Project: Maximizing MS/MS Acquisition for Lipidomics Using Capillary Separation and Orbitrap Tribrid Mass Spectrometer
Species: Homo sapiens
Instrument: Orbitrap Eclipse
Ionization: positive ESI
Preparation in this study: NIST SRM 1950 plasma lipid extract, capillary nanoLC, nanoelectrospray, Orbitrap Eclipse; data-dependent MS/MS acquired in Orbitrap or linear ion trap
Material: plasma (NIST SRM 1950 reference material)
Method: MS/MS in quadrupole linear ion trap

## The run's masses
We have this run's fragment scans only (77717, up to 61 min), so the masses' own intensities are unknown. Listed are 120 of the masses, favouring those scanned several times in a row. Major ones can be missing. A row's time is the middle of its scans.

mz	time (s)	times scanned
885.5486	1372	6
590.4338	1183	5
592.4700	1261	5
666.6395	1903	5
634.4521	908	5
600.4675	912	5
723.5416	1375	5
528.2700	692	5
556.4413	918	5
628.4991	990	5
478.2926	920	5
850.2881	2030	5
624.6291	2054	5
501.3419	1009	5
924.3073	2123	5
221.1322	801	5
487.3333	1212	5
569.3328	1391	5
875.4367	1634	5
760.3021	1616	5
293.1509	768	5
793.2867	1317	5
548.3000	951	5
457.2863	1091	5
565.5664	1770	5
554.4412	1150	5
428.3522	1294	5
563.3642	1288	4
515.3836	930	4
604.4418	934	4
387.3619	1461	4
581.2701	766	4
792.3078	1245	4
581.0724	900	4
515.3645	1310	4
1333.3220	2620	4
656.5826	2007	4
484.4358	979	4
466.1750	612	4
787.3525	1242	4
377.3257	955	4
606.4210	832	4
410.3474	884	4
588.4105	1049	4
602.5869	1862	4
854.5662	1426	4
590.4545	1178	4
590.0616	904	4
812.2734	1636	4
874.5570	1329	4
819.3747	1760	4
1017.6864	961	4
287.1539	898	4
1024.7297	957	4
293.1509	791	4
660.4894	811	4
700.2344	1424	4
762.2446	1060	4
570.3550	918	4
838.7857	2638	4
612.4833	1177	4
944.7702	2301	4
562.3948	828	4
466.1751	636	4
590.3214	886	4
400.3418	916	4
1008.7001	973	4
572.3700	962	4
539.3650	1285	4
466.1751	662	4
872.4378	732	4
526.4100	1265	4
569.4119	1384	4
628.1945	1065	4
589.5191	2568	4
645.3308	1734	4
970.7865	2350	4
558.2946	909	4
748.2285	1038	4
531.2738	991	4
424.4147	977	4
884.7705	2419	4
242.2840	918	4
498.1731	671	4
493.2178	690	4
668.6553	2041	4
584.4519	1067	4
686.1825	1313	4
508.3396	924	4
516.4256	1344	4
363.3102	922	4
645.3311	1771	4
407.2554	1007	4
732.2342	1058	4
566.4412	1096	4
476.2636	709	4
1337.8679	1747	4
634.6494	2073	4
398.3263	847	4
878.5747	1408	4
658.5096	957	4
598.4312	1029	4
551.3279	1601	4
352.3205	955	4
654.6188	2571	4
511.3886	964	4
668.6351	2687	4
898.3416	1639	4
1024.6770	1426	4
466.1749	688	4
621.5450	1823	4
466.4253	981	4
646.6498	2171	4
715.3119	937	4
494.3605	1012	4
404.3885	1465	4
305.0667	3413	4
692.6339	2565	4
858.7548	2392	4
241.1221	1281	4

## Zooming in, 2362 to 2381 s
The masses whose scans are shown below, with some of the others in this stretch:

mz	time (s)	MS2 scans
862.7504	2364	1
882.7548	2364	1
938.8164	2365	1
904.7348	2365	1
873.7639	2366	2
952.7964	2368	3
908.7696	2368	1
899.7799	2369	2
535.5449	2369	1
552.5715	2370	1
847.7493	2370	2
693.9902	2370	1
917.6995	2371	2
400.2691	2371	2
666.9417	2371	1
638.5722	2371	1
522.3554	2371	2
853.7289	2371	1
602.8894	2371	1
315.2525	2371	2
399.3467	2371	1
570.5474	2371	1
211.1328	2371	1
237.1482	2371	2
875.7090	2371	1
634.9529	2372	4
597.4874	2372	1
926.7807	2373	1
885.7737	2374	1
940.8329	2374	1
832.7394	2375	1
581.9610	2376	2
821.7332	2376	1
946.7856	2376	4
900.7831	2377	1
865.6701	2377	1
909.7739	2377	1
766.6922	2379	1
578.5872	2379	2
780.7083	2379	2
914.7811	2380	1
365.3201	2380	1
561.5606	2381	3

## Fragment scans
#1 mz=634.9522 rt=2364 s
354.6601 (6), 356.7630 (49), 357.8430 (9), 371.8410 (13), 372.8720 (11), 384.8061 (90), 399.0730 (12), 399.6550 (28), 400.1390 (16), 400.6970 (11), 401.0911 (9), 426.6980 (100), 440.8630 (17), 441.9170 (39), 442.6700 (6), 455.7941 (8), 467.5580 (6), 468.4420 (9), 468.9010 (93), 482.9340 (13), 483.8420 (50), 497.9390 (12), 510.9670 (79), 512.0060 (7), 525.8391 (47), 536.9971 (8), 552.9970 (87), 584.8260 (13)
Reads as inorganic or metal-containing ion. (p = 0.65)

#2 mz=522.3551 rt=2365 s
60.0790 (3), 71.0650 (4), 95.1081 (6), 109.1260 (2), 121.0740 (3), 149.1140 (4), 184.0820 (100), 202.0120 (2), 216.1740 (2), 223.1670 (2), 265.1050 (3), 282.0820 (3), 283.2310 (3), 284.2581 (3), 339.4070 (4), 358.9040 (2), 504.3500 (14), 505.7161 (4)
Ion formula probably C26H53NO7P+. A better scan would help confirm this.

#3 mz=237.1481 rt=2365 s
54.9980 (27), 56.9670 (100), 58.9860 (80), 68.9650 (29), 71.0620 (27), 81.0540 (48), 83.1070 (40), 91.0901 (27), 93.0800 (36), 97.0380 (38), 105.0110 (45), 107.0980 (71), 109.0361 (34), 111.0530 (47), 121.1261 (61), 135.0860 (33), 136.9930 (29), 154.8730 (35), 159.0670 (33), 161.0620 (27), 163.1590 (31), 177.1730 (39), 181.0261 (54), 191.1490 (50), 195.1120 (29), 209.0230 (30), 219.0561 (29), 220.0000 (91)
Ion formula probably C14H21O3+. A better scan would help confirm this. Some main peaks are unassigned, so the spectrum may be mixed.

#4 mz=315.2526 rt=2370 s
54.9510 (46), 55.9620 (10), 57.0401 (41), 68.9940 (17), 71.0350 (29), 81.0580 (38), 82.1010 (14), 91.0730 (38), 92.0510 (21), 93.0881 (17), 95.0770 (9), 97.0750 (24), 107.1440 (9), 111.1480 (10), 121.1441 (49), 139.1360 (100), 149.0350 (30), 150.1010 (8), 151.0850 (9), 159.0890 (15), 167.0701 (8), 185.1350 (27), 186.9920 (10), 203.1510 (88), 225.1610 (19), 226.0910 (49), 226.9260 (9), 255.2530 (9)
Ion formula C18H35O4+; adduct and structure open. A better scan would help confirm this. Some main peaks are unassigned, so the spectrum may be mixed.

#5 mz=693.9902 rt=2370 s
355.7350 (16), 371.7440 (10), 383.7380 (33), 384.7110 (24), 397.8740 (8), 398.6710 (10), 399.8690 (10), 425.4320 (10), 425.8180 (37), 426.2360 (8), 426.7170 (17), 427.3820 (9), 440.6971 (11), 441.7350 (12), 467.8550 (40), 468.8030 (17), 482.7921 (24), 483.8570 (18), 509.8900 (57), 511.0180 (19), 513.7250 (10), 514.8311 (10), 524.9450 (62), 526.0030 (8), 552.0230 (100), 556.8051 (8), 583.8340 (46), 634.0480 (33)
Reads as inorganic or metal-containing ion. (p = 0.65)

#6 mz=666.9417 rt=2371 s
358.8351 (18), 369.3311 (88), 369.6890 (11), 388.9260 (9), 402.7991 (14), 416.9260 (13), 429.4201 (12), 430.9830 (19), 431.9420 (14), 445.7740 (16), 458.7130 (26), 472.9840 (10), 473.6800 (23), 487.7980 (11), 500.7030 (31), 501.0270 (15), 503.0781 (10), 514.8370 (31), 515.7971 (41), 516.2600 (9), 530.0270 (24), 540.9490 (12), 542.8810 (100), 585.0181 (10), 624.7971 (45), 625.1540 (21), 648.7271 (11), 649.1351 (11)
Reads as inorganic or metal-containing ion. (p = 0.65)

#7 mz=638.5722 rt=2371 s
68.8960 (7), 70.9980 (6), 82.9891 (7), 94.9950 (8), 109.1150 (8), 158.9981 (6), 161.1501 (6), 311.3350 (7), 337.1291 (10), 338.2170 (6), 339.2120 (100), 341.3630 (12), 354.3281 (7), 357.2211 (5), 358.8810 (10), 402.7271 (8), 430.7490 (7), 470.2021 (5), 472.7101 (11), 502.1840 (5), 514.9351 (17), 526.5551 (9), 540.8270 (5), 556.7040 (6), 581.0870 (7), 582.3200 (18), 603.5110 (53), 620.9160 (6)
Ion formula C39H76NO5+; adduct and structure open. A better scan would help confirm this.

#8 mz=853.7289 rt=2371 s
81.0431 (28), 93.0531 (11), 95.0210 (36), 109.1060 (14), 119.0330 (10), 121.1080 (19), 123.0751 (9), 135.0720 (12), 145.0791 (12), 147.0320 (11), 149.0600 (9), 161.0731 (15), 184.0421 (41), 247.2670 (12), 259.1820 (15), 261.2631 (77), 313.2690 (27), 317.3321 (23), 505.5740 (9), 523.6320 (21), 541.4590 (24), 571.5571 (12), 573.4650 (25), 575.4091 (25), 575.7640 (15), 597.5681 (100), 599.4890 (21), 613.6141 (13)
Ion formula probably C55H97O6+. Some main peaks are unassigned, so the spectrum may be mixed.

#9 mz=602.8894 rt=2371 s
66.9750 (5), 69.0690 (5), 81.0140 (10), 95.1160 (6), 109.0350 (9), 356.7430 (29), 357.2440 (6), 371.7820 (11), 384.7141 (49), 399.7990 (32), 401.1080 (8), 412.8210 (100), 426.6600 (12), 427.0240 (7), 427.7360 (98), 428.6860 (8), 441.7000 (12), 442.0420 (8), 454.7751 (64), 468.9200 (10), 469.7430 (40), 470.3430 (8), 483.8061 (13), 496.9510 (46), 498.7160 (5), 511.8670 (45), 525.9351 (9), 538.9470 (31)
Reads as inorganic or metal-containing ion. (p = 0.65)

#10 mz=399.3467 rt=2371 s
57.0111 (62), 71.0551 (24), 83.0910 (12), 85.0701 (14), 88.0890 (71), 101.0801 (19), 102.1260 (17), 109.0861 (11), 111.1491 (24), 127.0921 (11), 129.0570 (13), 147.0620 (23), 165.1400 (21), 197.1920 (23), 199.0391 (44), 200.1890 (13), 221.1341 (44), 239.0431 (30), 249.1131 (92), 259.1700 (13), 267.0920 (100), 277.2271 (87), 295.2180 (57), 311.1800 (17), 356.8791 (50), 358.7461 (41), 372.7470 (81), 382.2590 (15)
Ion formula probably C24H47O4+. Some main peaks are unassigned, so the spectrum may be mixed.

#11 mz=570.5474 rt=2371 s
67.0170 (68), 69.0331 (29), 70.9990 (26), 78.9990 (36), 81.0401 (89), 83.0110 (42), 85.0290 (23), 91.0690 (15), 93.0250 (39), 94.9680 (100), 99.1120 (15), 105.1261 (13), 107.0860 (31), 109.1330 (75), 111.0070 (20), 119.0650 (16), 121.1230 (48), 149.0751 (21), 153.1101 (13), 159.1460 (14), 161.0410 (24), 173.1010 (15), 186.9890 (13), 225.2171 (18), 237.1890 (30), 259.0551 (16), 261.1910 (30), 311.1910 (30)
No annotation.

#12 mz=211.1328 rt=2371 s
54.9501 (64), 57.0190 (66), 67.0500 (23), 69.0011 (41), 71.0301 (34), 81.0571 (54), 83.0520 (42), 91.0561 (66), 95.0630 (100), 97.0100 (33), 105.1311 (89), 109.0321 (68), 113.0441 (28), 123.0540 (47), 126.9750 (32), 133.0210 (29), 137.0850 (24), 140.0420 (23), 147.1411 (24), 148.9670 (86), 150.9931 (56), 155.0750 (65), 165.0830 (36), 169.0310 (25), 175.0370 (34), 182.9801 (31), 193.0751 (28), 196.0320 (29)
Ion formula probably C12H19O3+. Some main peaks are unassigned, so the spectrum may be mixed.

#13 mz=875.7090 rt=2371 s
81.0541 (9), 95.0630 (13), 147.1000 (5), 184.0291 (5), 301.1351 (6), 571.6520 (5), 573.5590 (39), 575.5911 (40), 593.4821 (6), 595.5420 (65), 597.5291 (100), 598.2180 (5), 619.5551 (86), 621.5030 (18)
Ion formula C55H96NaO6+; adduct and structure open. A better scan would help confirm this.

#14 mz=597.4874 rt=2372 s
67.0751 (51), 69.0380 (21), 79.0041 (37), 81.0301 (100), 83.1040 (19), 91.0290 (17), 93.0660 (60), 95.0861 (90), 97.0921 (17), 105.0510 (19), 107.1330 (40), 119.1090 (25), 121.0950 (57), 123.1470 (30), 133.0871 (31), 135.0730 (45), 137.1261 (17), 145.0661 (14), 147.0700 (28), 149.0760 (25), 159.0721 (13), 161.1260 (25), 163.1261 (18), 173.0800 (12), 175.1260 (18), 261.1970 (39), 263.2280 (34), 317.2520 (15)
Unassigned.

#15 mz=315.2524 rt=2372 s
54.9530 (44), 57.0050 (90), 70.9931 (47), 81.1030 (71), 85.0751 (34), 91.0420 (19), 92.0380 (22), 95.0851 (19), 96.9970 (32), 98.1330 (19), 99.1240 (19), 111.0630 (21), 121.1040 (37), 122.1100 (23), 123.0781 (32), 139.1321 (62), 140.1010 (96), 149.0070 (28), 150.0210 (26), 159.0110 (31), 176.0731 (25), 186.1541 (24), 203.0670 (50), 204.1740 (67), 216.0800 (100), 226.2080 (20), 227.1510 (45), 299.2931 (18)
Ion formula probably C18H35O4+. A better scan would help confirm this. Some main peaks are unassigned, so the spectrum may be mixed.

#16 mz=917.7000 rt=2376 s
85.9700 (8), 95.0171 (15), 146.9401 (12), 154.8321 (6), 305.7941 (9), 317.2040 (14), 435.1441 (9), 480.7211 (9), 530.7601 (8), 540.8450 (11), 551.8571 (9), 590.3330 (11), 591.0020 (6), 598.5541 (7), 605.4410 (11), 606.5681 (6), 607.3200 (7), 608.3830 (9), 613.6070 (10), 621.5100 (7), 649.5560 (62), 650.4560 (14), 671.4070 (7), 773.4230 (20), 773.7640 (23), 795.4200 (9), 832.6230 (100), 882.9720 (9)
Ion formula probably C57H98KO6+. This ion alone may not settle the call. Some main peaks are unassigned, so the spectrum may be mixed.

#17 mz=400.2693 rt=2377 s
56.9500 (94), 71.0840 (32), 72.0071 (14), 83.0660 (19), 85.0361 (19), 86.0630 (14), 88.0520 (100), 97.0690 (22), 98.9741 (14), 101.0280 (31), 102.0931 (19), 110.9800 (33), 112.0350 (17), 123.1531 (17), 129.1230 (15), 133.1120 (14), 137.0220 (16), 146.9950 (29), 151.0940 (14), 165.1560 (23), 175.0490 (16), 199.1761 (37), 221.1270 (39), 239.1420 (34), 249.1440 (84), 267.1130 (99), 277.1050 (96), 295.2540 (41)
Ion formula probably C21H38NO6+. Some main peaks are unassigned, so the spectrum may be mixed.

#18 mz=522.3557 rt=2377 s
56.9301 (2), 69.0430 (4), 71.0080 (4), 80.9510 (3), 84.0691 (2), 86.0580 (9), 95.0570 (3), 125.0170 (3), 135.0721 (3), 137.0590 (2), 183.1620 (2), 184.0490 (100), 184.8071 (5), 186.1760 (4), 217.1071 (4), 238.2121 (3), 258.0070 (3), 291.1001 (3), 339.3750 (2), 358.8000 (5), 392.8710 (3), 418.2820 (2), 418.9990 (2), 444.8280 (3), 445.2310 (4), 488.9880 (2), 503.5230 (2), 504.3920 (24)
Ion formula probably C26H53NO7P+. (p = 0.78) Class: Glycerophospholipids.

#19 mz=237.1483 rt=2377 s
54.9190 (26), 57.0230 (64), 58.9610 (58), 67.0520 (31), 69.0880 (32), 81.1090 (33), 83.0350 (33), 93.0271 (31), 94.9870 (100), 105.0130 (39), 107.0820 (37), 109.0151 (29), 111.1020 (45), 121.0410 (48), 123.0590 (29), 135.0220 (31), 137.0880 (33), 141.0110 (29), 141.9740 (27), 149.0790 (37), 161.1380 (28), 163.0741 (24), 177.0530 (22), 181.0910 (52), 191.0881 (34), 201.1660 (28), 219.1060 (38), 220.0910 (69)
Ion formula probably C14H21O3+. A better scan would help confirm this. Some main peaks are unassigned, so the spectrum may be mixed.

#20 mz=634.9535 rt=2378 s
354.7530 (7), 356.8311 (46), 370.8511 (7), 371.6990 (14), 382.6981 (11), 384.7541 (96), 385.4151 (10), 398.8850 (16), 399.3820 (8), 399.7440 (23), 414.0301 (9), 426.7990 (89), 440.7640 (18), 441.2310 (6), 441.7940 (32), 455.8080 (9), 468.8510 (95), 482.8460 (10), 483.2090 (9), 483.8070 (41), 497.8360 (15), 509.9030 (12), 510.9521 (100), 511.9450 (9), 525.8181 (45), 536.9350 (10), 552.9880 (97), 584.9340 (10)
Reads as inorganic or metal-containing ion. (p = 0.65)

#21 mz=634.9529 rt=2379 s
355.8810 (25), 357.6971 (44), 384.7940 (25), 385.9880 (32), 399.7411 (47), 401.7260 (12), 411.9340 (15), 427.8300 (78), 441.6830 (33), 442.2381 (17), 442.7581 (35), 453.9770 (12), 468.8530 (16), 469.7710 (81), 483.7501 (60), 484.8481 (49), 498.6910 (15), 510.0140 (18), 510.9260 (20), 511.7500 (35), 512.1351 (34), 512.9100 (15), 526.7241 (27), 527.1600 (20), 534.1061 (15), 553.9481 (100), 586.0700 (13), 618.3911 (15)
Reads as inorganic or metal-containing ion. (p = 0.65)

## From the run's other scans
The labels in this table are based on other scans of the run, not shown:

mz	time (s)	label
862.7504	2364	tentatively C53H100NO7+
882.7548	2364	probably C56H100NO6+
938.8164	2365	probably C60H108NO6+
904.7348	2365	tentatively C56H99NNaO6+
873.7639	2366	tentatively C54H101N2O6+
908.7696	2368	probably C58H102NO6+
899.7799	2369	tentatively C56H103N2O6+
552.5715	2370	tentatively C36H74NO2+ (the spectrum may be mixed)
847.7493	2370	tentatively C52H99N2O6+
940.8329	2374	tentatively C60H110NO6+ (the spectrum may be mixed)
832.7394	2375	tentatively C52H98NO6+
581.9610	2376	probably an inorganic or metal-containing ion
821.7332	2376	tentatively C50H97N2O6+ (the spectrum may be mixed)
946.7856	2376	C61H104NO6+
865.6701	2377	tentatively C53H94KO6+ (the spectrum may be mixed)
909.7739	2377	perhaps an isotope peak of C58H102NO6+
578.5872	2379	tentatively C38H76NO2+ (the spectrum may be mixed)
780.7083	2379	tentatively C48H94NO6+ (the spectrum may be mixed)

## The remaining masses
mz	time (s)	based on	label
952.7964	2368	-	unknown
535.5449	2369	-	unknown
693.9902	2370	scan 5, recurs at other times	probably an inorganic or metal-containing ion (perhaps background, or a peak's tail)
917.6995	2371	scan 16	tentatively C57H98KO6+ (the spectrum may be mixed)
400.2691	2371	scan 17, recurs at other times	tentatively C21H38NO6+ (the spectrum may be mixed) (perhaps background, or a peak's tail)
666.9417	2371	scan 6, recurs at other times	probably an inorganic or metal-containing ion (perhaps background, or a peak's tail)
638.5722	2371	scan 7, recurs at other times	probably C39H76NO5+ (perhaps background, or a peak's tail)
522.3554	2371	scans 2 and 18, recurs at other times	tentatively C26H53NO7P+ (perhaps background, or a peak's tail)
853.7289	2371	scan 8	tentatively C55H97O6+ (the spectrum may be mixed)
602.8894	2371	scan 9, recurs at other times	probably an inorganic or metal-containing ion (perhaps background, or a peak's tail)
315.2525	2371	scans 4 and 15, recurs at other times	probably C18H35O4+ (the spectrum may be mixed) (perhaps background, or a peak's tail)
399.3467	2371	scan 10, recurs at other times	tentatively C24H47O4+ (the spectrum may be mixed) (perhaps background, or a peak's tail)
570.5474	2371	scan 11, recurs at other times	unknown (perhaps background, or a peak's tail)
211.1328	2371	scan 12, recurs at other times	tentatively C12H19O3+ (the spectrum may be mixed) (perhaps background, or a peak's tail)
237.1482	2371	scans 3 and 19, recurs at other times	tentatively C14H21O3+ (the spectrum may be mixed) (perhaps background, or a peak's tail)
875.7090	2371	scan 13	probably C55H96NaO6+
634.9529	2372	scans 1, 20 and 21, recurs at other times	probably an inorganic or metal-containing ion (perhaps background, or a peak's tail)
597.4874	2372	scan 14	unknown
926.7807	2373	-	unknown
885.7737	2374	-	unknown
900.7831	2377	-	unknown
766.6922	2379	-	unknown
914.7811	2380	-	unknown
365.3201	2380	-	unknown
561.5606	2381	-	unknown